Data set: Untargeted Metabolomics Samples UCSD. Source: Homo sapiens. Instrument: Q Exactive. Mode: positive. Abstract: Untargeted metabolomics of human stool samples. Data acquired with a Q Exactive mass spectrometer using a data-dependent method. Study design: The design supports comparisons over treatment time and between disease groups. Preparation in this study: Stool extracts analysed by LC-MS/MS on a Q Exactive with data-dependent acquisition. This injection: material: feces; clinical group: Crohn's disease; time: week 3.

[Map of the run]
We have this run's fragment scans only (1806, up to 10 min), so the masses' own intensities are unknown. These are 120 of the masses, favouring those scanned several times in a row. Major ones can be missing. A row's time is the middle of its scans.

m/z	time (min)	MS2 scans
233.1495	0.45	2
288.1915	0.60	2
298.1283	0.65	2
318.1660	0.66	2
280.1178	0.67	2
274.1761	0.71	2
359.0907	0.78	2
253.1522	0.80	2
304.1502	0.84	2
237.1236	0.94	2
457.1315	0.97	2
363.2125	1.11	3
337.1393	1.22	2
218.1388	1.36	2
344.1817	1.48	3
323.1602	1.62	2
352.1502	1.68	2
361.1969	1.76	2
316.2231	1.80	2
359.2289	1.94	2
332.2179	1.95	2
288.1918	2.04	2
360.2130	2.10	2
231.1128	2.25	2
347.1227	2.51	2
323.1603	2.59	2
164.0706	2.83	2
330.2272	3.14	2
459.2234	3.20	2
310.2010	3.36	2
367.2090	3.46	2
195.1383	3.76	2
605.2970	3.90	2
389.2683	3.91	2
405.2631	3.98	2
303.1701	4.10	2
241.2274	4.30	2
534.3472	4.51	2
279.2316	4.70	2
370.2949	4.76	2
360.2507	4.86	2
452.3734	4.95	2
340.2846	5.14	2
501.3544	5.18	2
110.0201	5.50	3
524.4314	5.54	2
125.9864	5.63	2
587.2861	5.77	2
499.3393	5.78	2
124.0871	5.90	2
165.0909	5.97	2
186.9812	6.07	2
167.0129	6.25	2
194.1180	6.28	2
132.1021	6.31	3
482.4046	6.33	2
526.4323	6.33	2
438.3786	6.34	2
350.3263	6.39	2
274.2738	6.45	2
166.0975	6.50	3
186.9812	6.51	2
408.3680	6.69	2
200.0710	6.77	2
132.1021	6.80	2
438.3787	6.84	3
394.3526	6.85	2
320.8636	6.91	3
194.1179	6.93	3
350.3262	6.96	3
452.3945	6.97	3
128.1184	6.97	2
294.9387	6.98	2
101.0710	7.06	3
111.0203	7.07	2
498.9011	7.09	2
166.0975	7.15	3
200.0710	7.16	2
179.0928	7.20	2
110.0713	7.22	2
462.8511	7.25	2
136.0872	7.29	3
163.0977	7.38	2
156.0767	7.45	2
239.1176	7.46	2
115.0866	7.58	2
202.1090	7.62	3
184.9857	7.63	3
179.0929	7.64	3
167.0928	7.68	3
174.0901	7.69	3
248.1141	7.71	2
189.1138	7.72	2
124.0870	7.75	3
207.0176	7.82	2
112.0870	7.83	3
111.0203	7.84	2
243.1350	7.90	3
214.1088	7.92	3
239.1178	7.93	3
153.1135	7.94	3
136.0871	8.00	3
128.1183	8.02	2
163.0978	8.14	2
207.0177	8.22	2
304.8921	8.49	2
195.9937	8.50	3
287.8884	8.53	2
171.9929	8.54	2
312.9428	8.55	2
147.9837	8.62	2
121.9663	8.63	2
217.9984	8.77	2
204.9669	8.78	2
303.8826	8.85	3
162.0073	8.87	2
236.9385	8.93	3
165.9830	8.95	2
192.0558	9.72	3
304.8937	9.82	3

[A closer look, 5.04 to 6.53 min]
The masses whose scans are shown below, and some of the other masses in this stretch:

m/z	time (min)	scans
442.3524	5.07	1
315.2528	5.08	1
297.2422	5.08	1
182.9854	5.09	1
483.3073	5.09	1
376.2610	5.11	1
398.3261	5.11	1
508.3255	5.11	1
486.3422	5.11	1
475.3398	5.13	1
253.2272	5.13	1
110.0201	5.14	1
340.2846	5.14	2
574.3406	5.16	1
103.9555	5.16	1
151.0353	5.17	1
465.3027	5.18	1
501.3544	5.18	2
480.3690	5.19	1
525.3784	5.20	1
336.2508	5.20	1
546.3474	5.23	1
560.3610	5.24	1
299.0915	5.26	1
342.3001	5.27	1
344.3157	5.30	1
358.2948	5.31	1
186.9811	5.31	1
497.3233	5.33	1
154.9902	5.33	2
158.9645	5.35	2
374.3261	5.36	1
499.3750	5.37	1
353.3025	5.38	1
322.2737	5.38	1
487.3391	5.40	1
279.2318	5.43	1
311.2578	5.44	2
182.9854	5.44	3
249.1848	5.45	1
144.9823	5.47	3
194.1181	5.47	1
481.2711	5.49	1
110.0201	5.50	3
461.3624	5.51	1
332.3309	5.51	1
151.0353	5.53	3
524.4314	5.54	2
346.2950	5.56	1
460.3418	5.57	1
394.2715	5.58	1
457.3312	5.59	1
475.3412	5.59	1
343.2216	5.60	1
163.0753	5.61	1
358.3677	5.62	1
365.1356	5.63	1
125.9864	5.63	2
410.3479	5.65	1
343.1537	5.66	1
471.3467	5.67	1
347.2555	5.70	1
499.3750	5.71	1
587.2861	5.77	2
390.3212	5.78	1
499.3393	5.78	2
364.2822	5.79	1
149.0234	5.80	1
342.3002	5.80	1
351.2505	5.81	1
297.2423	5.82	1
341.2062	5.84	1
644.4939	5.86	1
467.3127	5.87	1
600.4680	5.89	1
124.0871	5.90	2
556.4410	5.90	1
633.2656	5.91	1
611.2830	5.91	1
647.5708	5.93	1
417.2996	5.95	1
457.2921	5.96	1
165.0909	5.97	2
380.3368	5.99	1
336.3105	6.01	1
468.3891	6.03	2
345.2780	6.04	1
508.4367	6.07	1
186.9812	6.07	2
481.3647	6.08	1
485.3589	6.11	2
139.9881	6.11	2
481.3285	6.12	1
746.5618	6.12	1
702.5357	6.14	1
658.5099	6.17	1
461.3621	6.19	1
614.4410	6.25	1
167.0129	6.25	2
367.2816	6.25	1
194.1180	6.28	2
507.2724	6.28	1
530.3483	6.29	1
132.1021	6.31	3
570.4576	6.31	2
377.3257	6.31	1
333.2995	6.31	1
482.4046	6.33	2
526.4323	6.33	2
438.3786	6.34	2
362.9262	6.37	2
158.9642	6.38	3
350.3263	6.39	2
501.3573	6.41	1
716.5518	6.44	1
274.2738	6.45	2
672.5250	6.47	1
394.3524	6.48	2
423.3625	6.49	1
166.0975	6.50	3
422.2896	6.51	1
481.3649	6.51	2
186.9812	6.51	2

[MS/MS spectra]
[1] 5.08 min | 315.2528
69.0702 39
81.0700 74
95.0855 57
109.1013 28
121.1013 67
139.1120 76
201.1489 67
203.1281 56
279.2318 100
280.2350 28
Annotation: A weak lead: FA 18:1;O2, C18H34O4, [M+H]+. Confidence 0.54.
Peaks:
- 279.2318 C18H31O2+ (loss of 2 H2O)
- 203.1281 C10H19O4+ (loss of C8H16)
- 201.1489 C11H21O3+ (loss of C7H14O)
- 139.1120 C9H15O+ (loss of C9H20O3)
- 121.1013 C9H13+
- 109.1013 C8H13+
- 95.0855 C7H11+
- 81.0700 C6H9+
- 69.0702 C5H9+

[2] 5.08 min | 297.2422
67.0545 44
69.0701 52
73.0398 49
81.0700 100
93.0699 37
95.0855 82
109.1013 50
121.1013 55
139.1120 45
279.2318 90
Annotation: Appears at about the same time as scan 1, and the two masses fit one molecule, C18H34O4, as [M+H]+ there and [M+H-H2O]+ here. A weak lead: FA 18:1;O2, C18H34O4, [M+H-H2O]+. Confidence 0.53.
Peaks:
- 279.2318 C18H31O2+ (loss of H2O)
- 139.1120 C9H15O+ (loss of C9H18O2)
- 121.1013 C9H13+ (loss of C9H20O3)
- 109.1013 C8H13+ (loss of C10H20O3)
- 95.0855 C7H11+
- 93.0699 C7H9+
- 81.0700 C6H9+
- 69.0701 C5H9+
- 67.0545 C5H7+

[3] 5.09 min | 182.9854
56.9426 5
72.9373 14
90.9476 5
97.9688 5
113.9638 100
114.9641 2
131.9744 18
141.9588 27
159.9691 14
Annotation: Likely inorganic or metal-containing ion. Confidence 0.80.

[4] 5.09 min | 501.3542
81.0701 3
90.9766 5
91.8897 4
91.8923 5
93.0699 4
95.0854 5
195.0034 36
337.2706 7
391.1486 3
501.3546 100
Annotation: The ion is C29H50NaO5+. Another ion of the same compound would help confirm this.

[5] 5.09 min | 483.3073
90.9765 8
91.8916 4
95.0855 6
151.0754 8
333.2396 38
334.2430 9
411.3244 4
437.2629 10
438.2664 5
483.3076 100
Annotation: Best ion formula, uncertain: C28H44NaO5+. Confidence 0.66.
Peaks:
- 483.3076 precursor
- 411.3244 C26H44NaO2+ (loss of C2O3)
- 333.2396 C19H34NaO3+ (loss of C9H10O2)
- 151.0754 C9H11O2+
- 95.0855 C7H11+

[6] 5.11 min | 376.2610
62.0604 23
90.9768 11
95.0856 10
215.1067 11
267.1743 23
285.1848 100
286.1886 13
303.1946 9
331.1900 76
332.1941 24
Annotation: Low-mass fragments fit 95.0856 C7H11+, 62.0604 C2H8NO+. Ranked ion formulas (unconfirmed): C19H39NO4P+ 0.14. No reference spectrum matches.

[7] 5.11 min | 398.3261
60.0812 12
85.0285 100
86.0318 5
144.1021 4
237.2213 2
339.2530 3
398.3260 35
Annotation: The ion is C23H44NO4+. Confidence 1.00. Likely class: Fatty Acyls.
Peaks:
- 398.3260 precursor
- 85.0285 C4H5O2+
- 60.0812 C3H10N+

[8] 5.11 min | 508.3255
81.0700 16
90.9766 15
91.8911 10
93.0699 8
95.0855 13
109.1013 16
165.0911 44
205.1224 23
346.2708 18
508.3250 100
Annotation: Best ion formula, uncertain: C26H47NNaO7+. Another ion of the same compound would help confirm this. Confidence 0.58.
Peaks:
- 508.3250 precursor
- 205.1224 C13H17O2+
- 165.0911 C10H13O2+
- 109.1013 C8H13+
- 95.0855 C7H11+
- 93.0699 C7H9+
- 81.0700 C6H9+

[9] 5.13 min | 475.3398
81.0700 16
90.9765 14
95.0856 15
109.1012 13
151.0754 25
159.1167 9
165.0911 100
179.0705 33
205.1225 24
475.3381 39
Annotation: Best ion formula, uncertain: C29H47O5+. This scan alone may not settle the call. Confidence 0.61.
Peaks:
- 475.3381 precursor
- 205.1225 C13H17O2+
- 179.0705 C10H11O3+
- 165.0911 C10H13O2+
- 159.1167 C12H15+
- 151.0754 C9H11O2+
- 109.1012 C8H13+
- 95.0856 C7H11+
- 81.0700 C6H9+

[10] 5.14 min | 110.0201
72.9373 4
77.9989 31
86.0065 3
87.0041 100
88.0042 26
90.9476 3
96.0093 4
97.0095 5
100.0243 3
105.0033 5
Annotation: Likely inorganic or metal-containing ion. Confidence 0.91.

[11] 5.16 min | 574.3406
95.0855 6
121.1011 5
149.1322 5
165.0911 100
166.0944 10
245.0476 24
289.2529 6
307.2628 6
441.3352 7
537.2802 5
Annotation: Ion C29H52NO8S+, likely [M+NH4]+ of C29H48O8S; structure open. Confidence 0.94. Likely class: Prenol lipids.
Structure candidates for C29H48O8S [M+NH4]+, most likely first:
- 16% Cc1c(C)c2c(c(C)c1OS(=O)(=O)O)CCC(C)(CCCC(C)CCCC(C)(O)CCCC(C)C(=O)O)O2 (in silico)
- 84% something else
Peaks:
- 307.2628 C20H35O2+
- 289.2529 C20H33O+
- 245.0476 C10H13O5S+
- 165.0911 C10H13O2+
- 149.1322 C11H17+
- 121.1011 C9H13+
- 95.0855 C7H11+

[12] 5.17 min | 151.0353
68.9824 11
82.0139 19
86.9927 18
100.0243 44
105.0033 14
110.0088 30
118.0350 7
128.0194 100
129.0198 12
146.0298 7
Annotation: Reads as magnesium adduct ion (MgC5H7N2O2+). Confidence 0.79.

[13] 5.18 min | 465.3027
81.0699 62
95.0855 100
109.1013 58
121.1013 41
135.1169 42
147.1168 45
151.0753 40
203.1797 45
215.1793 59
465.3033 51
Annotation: Ion C27H45O4S+, likely [M+H-2H2O]+ of C27H48O6S; structure open. Confidence 0.87. Likely class: Steroids and steroid derivatives.
Structure candidates, most likely first:
- 10% CC(CCCC(C)C1CCC2C3C(O)CC4CC(O)CCC4(C)C3CCC12C)COS(=O)(=O)O as [M+H-2H2O]+ (in silico)
- 7% CC(C)=CCCC(C)C1CCC2C3CC=C4CC(OS(=O)(=O)O)CCC4(C)C3CCC12C as [M+H]+
- 5% CC(C)C(CCC(C)C1CCC2C3C(O)CC4CC(O)CCC4(C)C3CCC12C)OS(=O)(=O)O as [M+H-2H2O]+
- 78% something else
Peaks:
- 465.3033 precursor
- 215.1793 C16H23+
- 203.1797 C15H23+
- 151.0753 C9H11O2+
- 147.1168 C11H15+
- 135.1169 C10H15+
- 121.1013 C9H13+
- 109.1013 C8H13+
- 95.0855 C7H11+
- 81.0699 C6H9+

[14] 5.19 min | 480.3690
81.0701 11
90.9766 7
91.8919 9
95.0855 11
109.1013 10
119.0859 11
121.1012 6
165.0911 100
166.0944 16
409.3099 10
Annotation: Ion C28H50NO5+, likely [M+NH4]+ of C28H46O5; structure open. This scan alone may not settle the call. Confidence 0.70.
Structure candidates for C28H46O5 [M+NH4]+, most likely first:
- 20% Hippuristanol, CC1CC2(OC3CC4C5CCC6CC(O)CCC6(C)C5C(O)CC4(C)C3C2(C)O)OC1(C)C
- 6% CC(=CCC(C)C1CCC2C3C(O)CC4CC(O)CCC4(C)C3CC(O)C12C)C(C)C(=O)O
- 74% something else
Peaks:
- 409.3099 C28H41O2+
- 165.0911 C10H13O2+
- 121.1012 C9H13+
- 119.0859 C9H11+
- 109.1013 C8H13+
- 95.0855 C7H11+
- 81.0701 C6H9+

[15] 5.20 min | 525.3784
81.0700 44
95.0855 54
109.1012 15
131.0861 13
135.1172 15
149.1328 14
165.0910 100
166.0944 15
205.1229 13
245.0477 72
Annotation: Best ion formula, uncertain: C30H53O7+. This scan alone may not settle the call. Confidence 0.72.
Peaks:
- 205.1229 C13H17O2+
- 165.0910 C10H13O2+
- 149.1328 C11H17+
- 135.1172 C10H15+
- 131.0861 C10H11+
- 109.1012 C8H13+
- 95.0855 C7H11+
- 81.0700 C6H9+

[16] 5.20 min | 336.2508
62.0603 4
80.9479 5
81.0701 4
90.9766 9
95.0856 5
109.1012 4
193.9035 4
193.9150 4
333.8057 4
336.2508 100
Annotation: The ion is C18H35NNaO3+. Another ion of the same compound would help confirm this.

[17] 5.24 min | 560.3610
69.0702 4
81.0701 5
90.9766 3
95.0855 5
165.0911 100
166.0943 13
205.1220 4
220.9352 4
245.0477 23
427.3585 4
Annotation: Ion C29H54NO7S+, likely [M+NH4]+ of C29H50O7S; structure open. Confidence 0.95. Likely class: Prenol lipids.
Peaks:
- 245.0477 C10H13O5S+
- 165.0911 C10H13O2+
- 95.0855 C7H11+
- 81.0701 C6H9+
- 69.0702 C5H9+

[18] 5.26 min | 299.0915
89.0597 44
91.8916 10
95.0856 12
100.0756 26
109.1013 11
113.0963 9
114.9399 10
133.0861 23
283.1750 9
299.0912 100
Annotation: Best ion formula, uncertain: C17H15O5+. The call may need more than this one scan.

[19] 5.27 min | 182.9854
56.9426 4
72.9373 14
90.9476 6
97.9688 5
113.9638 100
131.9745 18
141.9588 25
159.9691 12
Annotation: Likely inorganic or metal-containing ion. Confidence 0.80.

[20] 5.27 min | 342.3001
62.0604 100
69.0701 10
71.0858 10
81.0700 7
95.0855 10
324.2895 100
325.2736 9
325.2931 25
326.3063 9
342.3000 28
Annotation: The ion is C20H40NO3+. Confidence 1.00. Likely class: Organonitrogen compounds.
Peaks:
- 342.3000 precursor
- 325.2736 C20H37O3+ (loss of NH3)
- 324.2895 C20H38NO2+ (loss of H2O)
- 95.0855 C7H11+
- 81.0700 C6H9+
- 71.0858 C5H11+
- 69.0701 C5H9+
- 62.0604 C2H8NO+

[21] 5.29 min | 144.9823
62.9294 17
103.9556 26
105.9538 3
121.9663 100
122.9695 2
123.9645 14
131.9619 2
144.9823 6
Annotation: Likely inorganic or metal-containing ion. Confidence 0.80.

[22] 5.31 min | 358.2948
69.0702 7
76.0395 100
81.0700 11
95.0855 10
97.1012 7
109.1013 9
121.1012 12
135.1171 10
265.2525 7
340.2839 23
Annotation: The ion is C20H40NO4+. Confidence 1.00. Likely class: Carboxylic acids and derivatives.
Peaks:
- 340.2839 C20H38NO3+ (loss of H2O)
- 265.2525 C18H33O+ (loss of C2H7NO3)
- 135.1171 C10H15+
- 121.1012 C9H13+
- 109.1013 C8H13+
- 97.1012 C7H13+
- 95.0855 C7H11+
- 81.0700 C6H9+
- 76.0395 C2H6NO2+
- 69.0702 C5H9+

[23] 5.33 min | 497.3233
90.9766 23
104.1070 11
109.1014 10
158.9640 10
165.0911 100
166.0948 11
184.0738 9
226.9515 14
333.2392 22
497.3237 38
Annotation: The ion is C29H46NaO5+. Another ion of the same compound would help confirm this. Confidence 0.94.
Peaks:
- 497.3237 precursor
- 165.0911 C10H13O2+
- 109.1014 C8H13+

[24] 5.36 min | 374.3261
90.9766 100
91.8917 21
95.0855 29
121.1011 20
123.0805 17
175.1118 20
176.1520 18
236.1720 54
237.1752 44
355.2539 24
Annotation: Low-mass fragments fit 123.0805 C8H11O+, 121.1011 C9H13+, 95.0855 C7H11+. Formula: undetermined. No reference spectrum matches.

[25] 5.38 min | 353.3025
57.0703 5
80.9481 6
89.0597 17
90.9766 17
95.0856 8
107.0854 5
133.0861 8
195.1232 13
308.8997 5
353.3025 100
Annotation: Low-mass fragments fit 133.0861 C6H13O3+, 107.0854 C8H11+, 95.0856 C7H11+, 89.0597 C4H9O2+, 57.0703 C4H9+. Possible markers: 133.0861 (polyethylene glycol unit), 89.0597 (polyethylene glycol unit). Formula: undetermined. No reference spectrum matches.

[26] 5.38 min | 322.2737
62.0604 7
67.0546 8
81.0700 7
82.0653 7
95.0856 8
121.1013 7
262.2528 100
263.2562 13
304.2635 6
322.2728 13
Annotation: A weak lead: Cer 20:2;O2, C20H37NO3, [M+H-H2O]+. Confidence 0.72.
Peaks:
- 322.2728 precursor
- 304.2635 C20H34NO+ (loss of H2O)
- 262.2528 C18H32N+ (loss of C2H4O2)
- 121.1013 C9H13+
- 95.0856 C7H11+
- 82.0653 C5H8N+
- 81.0700 C6H9+
- 67.0546 C5H7+
- 62.0604 C2H8NO+

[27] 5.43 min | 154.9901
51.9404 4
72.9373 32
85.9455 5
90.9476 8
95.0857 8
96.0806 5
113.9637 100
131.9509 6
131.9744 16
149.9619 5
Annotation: Likely inorganic or metal-containing ion. Confidence 0.80.

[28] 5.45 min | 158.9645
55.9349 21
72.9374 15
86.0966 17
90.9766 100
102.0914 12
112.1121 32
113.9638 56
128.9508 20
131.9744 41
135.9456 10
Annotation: Likely salt cluster ion. Confidence 0.80.

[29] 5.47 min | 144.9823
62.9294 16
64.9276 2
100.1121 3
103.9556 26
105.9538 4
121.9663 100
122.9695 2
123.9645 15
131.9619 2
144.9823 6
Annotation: Likely inorganic or metal-containing ion. Confidence 0.80.

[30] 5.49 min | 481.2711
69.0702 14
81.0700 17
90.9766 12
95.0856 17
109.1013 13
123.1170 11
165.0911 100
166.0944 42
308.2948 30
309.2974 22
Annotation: Low-mass fragments fit 165.0911 C10H13O2+, 123.1170 C9H15+, 109.1013 C8H13+, 95.0856 C7H11+, 81.0700 C6H9+, 69.0702 C5H9+. Formula: undetermined. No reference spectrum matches.

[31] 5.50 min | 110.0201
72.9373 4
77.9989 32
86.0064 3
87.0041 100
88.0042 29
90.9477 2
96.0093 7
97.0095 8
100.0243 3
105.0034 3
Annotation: Likely inorganic or metal-containing ion. Confidence 0.91.

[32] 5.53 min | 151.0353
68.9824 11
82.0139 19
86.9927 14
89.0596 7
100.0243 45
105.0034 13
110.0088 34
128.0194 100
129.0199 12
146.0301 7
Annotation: Reads as magnesium adduct ion (MgC5H7N2O2+). Confidence 0.79.

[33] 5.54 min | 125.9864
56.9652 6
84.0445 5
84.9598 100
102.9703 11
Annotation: Reads as calcium adduct ion (CaC3H4NO2+). Confidence 0.65.

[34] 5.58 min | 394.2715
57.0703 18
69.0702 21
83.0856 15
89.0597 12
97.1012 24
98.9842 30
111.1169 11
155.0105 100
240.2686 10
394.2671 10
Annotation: Low-mass fragments fit 111.1169 C8H15+, 97.1012 C7H13+, 89.0597 C4H9O2+, 83.0856 C6H11+, 69.0702 C5H9+, 57.0703 C4H9+. Ranked ion formulas (unconfirmed): C19H41NO5P+ 0.48. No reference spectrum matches.

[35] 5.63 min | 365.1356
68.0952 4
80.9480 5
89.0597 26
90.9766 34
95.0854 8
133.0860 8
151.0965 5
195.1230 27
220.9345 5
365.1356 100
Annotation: The ion is C20H22NaO5+. Another ion of the same compound would help confirm this.

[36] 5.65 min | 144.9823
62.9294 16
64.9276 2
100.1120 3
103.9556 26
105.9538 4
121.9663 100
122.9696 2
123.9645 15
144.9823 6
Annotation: Likely inorganic or metal-containing ion. Confidence 0.80.

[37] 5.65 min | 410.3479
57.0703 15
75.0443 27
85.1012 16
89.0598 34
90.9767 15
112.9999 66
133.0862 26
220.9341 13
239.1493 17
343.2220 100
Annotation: The ion is C21H48NO6+. Much of the strong signal is not assigned to this ion.

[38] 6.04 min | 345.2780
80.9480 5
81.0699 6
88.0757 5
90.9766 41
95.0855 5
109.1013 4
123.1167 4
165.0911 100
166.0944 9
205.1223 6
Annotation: Best ion formula, uncertain: C23H37O2+. Confidence 0.65.
Structure candidates for C23H36O2 [M+H]+, most likely first:
- 13% 2-dec-2-enyl-2,5,7,8-tetramethyl-3,4-dihydrochromen-6-ol, CCCCCCCC=CCC1(C)CCc2c(C)c(O)c(C)c(C)c2O1
- 5% Cc1c(C)c2c(c(C)c1O)CCC(C)(C(C)(C)CCC1CC1(C)C)O2
- 82% something else
Peaks:
- 205.1223 C13H17O2+ (loss of C10H20)
- 165.0911 C10H13O2+ (loss of C13H24)
- 123.1167 C9H15+
- 95.0855 C7H11+
- 81.0699 C6H9+

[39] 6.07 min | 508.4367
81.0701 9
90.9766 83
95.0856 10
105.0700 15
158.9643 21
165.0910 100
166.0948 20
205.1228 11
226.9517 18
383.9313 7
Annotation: Best ion formula, uncertain: C31H58NO4+. This scan alone may not settle the call. Much of the strong signal is not assigned to this ion.

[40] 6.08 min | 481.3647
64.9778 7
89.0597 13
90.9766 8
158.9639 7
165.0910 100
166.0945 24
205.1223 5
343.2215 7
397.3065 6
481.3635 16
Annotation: Low-mass fragments fit 165.0910 C10H13O2+, 89.0597 C4H9O2+. Ranked ion formulas (unconfirmed): C25H54O6P+ 0.35. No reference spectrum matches.

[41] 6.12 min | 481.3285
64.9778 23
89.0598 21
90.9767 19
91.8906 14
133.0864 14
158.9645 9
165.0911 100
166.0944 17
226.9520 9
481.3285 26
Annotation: Best ion formula, uncertain: C29H46NaO4+. Confidence 0.51.
Peaks:
- 481.3285 precursor
- 165.0911 C10H13O2+

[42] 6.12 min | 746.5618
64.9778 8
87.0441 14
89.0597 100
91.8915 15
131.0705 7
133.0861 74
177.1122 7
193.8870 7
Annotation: Ion C37H80NO13+, likely [M+NH4]+ of C37H76O13; structure open. Confidence 0.88. Likely class: Organooxygen compounds.
Structure candidates for C37H76O13 [M+NH4]+, most likely first:
- 46% CCCCCCCCCCCCCOCCOCCOCCOCCOCCOCCOCCOCCOCCOCCOCCOCCO
- 4% CC(C)CCCCCCCCCCOCCOCCOCCOCCOCCOCCOCCOCCOCCOCCOCCOCCO
- 50% something else
Peaks:
- 177.1122 C8H17O4+
- 133.0861 C6H13O3+
- 131.0705 C6H11O3+
- 89.0597 C4H9O2+
- 87.0441 C4H7O2+

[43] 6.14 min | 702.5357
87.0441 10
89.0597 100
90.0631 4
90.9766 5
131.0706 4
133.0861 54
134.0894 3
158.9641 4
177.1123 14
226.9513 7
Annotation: [M+NH4]+ of C35H72O12; a weak lead is CCCCCCCCCCCCCOCCOCCOCCOCCOCCOCCOCCOCCOCCOCCOCCO or something close to it. Confidence 0.60. Likely class: Organooxygen compounds.
Peaks:
- 177.1123 C8H17O4+
- 133.0861 C6H13O3+
- 89.0597 C4H9O2+
- 87.0441 C4H7O2+

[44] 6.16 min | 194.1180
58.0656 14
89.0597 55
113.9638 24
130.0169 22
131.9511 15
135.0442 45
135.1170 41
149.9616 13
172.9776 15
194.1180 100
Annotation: Best ion formula, uncertain: C11H16NO2+. This scan alone may not settle the call.

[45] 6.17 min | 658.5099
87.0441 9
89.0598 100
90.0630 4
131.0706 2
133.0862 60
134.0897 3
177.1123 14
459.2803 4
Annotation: Ion C33H72NO11+, likely [M+NH4]+ of C33H68O11; structure open. Confidence 0.78. Likely class: Organooxygen compounds.
Structure candidates for C33H68O11 [M+NH4]+, most likely first:
- 23% C13-Alcohol-10-ethoxylate, CCCCCCCCCCCCCOCCOCCOCCOCCOCCOCCOCCOCCOCCOCCO
- 20% CCCCCCCCCCCC(C)OCCOCCOCCOCCOCCOCCOCCOCCOCCOCCO
- 5% CC(C)CCCCCCCCCCOCCOCCOCCOCCOCCOCCOCCOCCOCCOCCO
- 52% something else
Peaks:
- 459.2803 C20H43O11+ (loss of C13H29N)
- 177.1123 C8H17O4+
- 133.0862 C6H13O3+
- 89.0598 C4H9O2+
- 87.0441 C4H7O2+

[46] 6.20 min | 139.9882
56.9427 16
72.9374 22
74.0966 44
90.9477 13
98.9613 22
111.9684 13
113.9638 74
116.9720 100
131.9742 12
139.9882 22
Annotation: Likely inorganic or metal-containing ion. Confidence 0.80.

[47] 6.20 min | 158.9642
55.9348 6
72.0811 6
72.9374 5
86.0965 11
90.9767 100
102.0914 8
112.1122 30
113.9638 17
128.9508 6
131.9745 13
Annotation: Likely salt cluster ion. Confidence 0.80.

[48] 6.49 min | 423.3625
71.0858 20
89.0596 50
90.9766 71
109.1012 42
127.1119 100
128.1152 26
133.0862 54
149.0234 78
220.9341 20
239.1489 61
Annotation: Low-mass fragments fit 133.0862 C6H13O3+, 127.1119 C8H15O+, 109.1012 C8H13+, 89.0596 C4H9O2+, 71.0858 C5H11+. Possible markers: 133.0862 (polyethylene glycol unit), 89.0596 (polyethylene glycol unit). Formula: undetermined. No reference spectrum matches.

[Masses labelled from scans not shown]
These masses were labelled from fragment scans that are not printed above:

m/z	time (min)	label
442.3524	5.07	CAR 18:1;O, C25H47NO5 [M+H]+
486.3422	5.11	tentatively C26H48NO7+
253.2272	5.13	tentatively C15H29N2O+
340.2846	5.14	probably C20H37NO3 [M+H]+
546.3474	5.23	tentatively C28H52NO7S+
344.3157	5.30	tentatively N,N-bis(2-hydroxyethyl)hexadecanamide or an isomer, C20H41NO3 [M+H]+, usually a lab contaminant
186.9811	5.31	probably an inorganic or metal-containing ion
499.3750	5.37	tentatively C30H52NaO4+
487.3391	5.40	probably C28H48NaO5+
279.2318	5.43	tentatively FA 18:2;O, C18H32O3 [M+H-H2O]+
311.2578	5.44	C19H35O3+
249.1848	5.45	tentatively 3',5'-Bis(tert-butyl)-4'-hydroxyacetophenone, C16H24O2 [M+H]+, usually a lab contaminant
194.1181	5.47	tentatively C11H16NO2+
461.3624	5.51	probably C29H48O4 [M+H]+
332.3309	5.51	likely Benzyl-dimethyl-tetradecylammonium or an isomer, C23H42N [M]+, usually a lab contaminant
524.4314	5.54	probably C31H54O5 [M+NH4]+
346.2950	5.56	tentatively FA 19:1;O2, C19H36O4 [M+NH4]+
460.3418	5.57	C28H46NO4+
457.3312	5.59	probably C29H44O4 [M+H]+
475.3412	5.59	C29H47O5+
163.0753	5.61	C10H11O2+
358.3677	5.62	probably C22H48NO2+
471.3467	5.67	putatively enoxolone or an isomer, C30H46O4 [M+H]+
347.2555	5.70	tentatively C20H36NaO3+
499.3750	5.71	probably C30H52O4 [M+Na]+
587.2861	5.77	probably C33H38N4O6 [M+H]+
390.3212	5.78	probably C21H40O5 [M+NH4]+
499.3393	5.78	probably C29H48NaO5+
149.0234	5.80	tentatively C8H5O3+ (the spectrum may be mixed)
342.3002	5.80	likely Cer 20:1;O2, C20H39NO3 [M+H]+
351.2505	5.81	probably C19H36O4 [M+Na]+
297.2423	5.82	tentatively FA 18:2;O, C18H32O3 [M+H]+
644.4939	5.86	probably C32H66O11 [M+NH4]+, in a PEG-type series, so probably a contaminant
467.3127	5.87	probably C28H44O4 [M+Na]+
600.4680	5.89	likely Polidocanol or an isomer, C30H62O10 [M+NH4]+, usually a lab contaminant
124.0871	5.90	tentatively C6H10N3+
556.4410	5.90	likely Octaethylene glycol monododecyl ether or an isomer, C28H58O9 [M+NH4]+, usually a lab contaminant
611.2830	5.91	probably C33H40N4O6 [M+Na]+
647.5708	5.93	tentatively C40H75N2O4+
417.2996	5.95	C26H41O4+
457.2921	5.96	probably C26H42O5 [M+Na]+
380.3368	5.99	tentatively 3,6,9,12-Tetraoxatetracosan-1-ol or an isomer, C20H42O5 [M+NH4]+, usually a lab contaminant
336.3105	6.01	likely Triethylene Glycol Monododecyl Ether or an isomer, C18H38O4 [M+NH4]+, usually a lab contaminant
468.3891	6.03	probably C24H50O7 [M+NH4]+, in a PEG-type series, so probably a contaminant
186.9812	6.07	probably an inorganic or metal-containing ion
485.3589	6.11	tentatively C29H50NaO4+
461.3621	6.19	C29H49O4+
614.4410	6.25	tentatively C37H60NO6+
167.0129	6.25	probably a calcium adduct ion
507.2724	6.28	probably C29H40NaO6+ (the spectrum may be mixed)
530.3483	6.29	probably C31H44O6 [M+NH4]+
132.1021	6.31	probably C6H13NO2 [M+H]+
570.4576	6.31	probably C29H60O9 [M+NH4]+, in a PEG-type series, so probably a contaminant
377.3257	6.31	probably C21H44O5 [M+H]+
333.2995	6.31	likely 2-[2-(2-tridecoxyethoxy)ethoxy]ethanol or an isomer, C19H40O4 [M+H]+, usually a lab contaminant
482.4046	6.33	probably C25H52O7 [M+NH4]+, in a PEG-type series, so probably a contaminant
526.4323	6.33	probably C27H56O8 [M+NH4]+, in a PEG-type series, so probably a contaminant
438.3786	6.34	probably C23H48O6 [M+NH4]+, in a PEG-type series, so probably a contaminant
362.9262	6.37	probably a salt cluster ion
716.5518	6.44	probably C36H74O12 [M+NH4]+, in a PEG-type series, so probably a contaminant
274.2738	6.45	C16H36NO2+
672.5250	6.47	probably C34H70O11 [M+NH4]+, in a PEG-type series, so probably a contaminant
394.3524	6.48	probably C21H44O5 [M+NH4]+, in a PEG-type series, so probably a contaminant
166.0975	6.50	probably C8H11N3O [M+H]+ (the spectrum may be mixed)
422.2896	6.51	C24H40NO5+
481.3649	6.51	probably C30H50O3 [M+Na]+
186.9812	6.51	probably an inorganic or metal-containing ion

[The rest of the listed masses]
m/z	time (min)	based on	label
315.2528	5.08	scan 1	tentatively FA 18:1;O2, C18H34O4 [M+H]+
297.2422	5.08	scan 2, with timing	probably [M+H-H2O]+ of the molecule that gives 315.2528 (tentatively FA 18:1;O2)
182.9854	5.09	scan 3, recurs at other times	probably an inorganic or metal-containing ion (perhaps background, or a peak's tail)
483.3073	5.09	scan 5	tentatively C28H44NaO5+
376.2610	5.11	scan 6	not assigned
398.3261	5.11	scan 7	C23H44NO4+
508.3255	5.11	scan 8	tentatively C26H47NNaO7+
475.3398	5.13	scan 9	tentatively C29H47O5+
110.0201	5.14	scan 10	probably an inorganic or metal-containing ion
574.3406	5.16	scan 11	probably C29H48O8S [M+NH4]+
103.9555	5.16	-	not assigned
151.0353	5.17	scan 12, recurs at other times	probably a magnesium adduct ion (perhaps background, or a peak's tail)
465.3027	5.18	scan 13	probably C27H48O6S [M+H-2H2O]+
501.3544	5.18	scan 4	probably C29H50NaO5+
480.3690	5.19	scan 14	probably C28H46O5 [M+NH4]+
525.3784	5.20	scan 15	tentatively C30H53O7+
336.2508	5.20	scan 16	probably C18H35NNaO3+
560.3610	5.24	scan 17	probably C29H50O7S [M+NH4]+
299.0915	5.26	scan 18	tentatively C17H15O5+
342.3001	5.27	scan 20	C20H40NO3+
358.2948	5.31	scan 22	C20H40NO4+
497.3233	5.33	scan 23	probably C29H46NaO5+
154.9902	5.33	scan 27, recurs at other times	probably an inorganic or metal-containing ion (perhaps background, or a peak's tail)
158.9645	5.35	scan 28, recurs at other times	probably a salt cluster ion (perhaps background, or a peak's tail)
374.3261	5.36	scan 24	not assigned
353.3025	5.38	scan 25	not assigned
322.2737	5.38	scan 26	tentatively Cer 20:2;O2, C20H37NO3 [M+H-H2O]+
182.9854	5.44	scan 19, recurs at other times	probably an inorganic or metal-containing ion (perhaps background, or a peak's tail)
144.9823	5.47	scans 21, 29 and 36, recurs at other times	probably an inorganic or metal-containing ion (perhaps background, or a peak's tail)
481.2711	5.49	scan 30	not assigned
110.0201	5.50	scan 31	probably an inorganic or metal-containing ion
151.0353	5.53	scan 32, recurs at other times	probably a magnesium adduct ion (perhaps background, or a peak's tail)
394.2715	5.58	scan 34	not assigned
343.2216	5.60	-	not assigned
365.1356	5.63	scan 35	probably C20H22NaO5+
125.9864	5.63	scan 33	probably a calcium adduct ion
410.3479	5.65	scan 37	probably C21H48NO6+ (the spectrum may be mixed)
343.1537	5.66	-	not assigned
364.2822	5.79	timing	probably [M+Na]+ of the molecule that gives 342.3002 (likely Cer 20:1;O2)
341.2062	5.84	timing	probably [M+2Na-H]+ of the molecule that gives 297.2423 (tentatively FA 18:2;O)
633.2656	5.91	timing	probably [M+2Na-H]+ of the molecule that gives 611.2830 (C33H40N4O6)
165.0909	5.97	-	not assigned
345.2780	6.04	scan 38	tentatively C23H37O2+
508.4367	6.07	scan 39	tentatively C31H58NO4+ (the spectrum may be mixed)
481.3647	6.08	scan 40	not assigned
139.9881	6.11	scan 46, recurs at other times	probably an inorganic or metal-containing ion (perhaps background, or a peak's tail)
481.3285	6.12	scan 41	tentatively C29H46NaO4+
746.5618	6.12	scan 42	probably C37H76O13 [M+NH4]+
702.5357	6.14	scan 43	tentatively CCCCCCCCCCCCCOCCOCCOCCOCCOCCOCCOCCOCCOCCOCCOCCO or an isomer, C35H72O12 [M+NH4]+, usually a lab contaminant
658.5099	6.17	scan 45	probably C33H68O11 [M+NH4]+
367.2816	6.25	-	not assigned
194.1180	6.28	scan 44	tentatively C11H16NO2+
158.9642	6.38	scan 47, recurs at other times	probably a salt cluster ion (perhaps background, or a peak's tail)
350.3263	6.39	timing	probably [M+NH4]+ of the molecule that gives 333.2995 (likely 2-[2-(2-tridecoxyethoxy)ethoxy]ethanol or an isomer), usually a lab contaminant
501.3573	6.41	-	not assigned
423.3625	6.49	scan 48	not assigned

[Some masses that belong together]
- At 5.08 min, 2 masses probably come from one molecule, tentatively FA 18:1;O2 (C18H34O4): 315.2528 [M+H]+ and 297.2422 [M+H-H2O]+.
- At 5.80 min, 2 masses probably come from one molecule, likely Cer 20:1;O2 (C20H39NO3): 342.3002 [M+H]+ and 364.2822 [M+Na]+.
- At 5.82 min, 2 masses probably come from one molecule, tentatively FA 18:2;O (C18H32O3): 297.2423 [M+H]+ and 341.2062 [M+2Na-H]+.
- At 5.91 min, 2 masses probably come from one molecule, C33H40N4O6: 611.2830 [M+Na]+ and 633.2656 [M+2Na-H]+.
- At 6.31 min, 2 masses probably come from one molecule, likely 2-[2-(2-tridecoxyethoxy)ethoxy]ethanol or an isomer (C19H40O4), usually a lab contaminant: 333.2995 [M+H]+ and 350.3263 [M+NH4]+.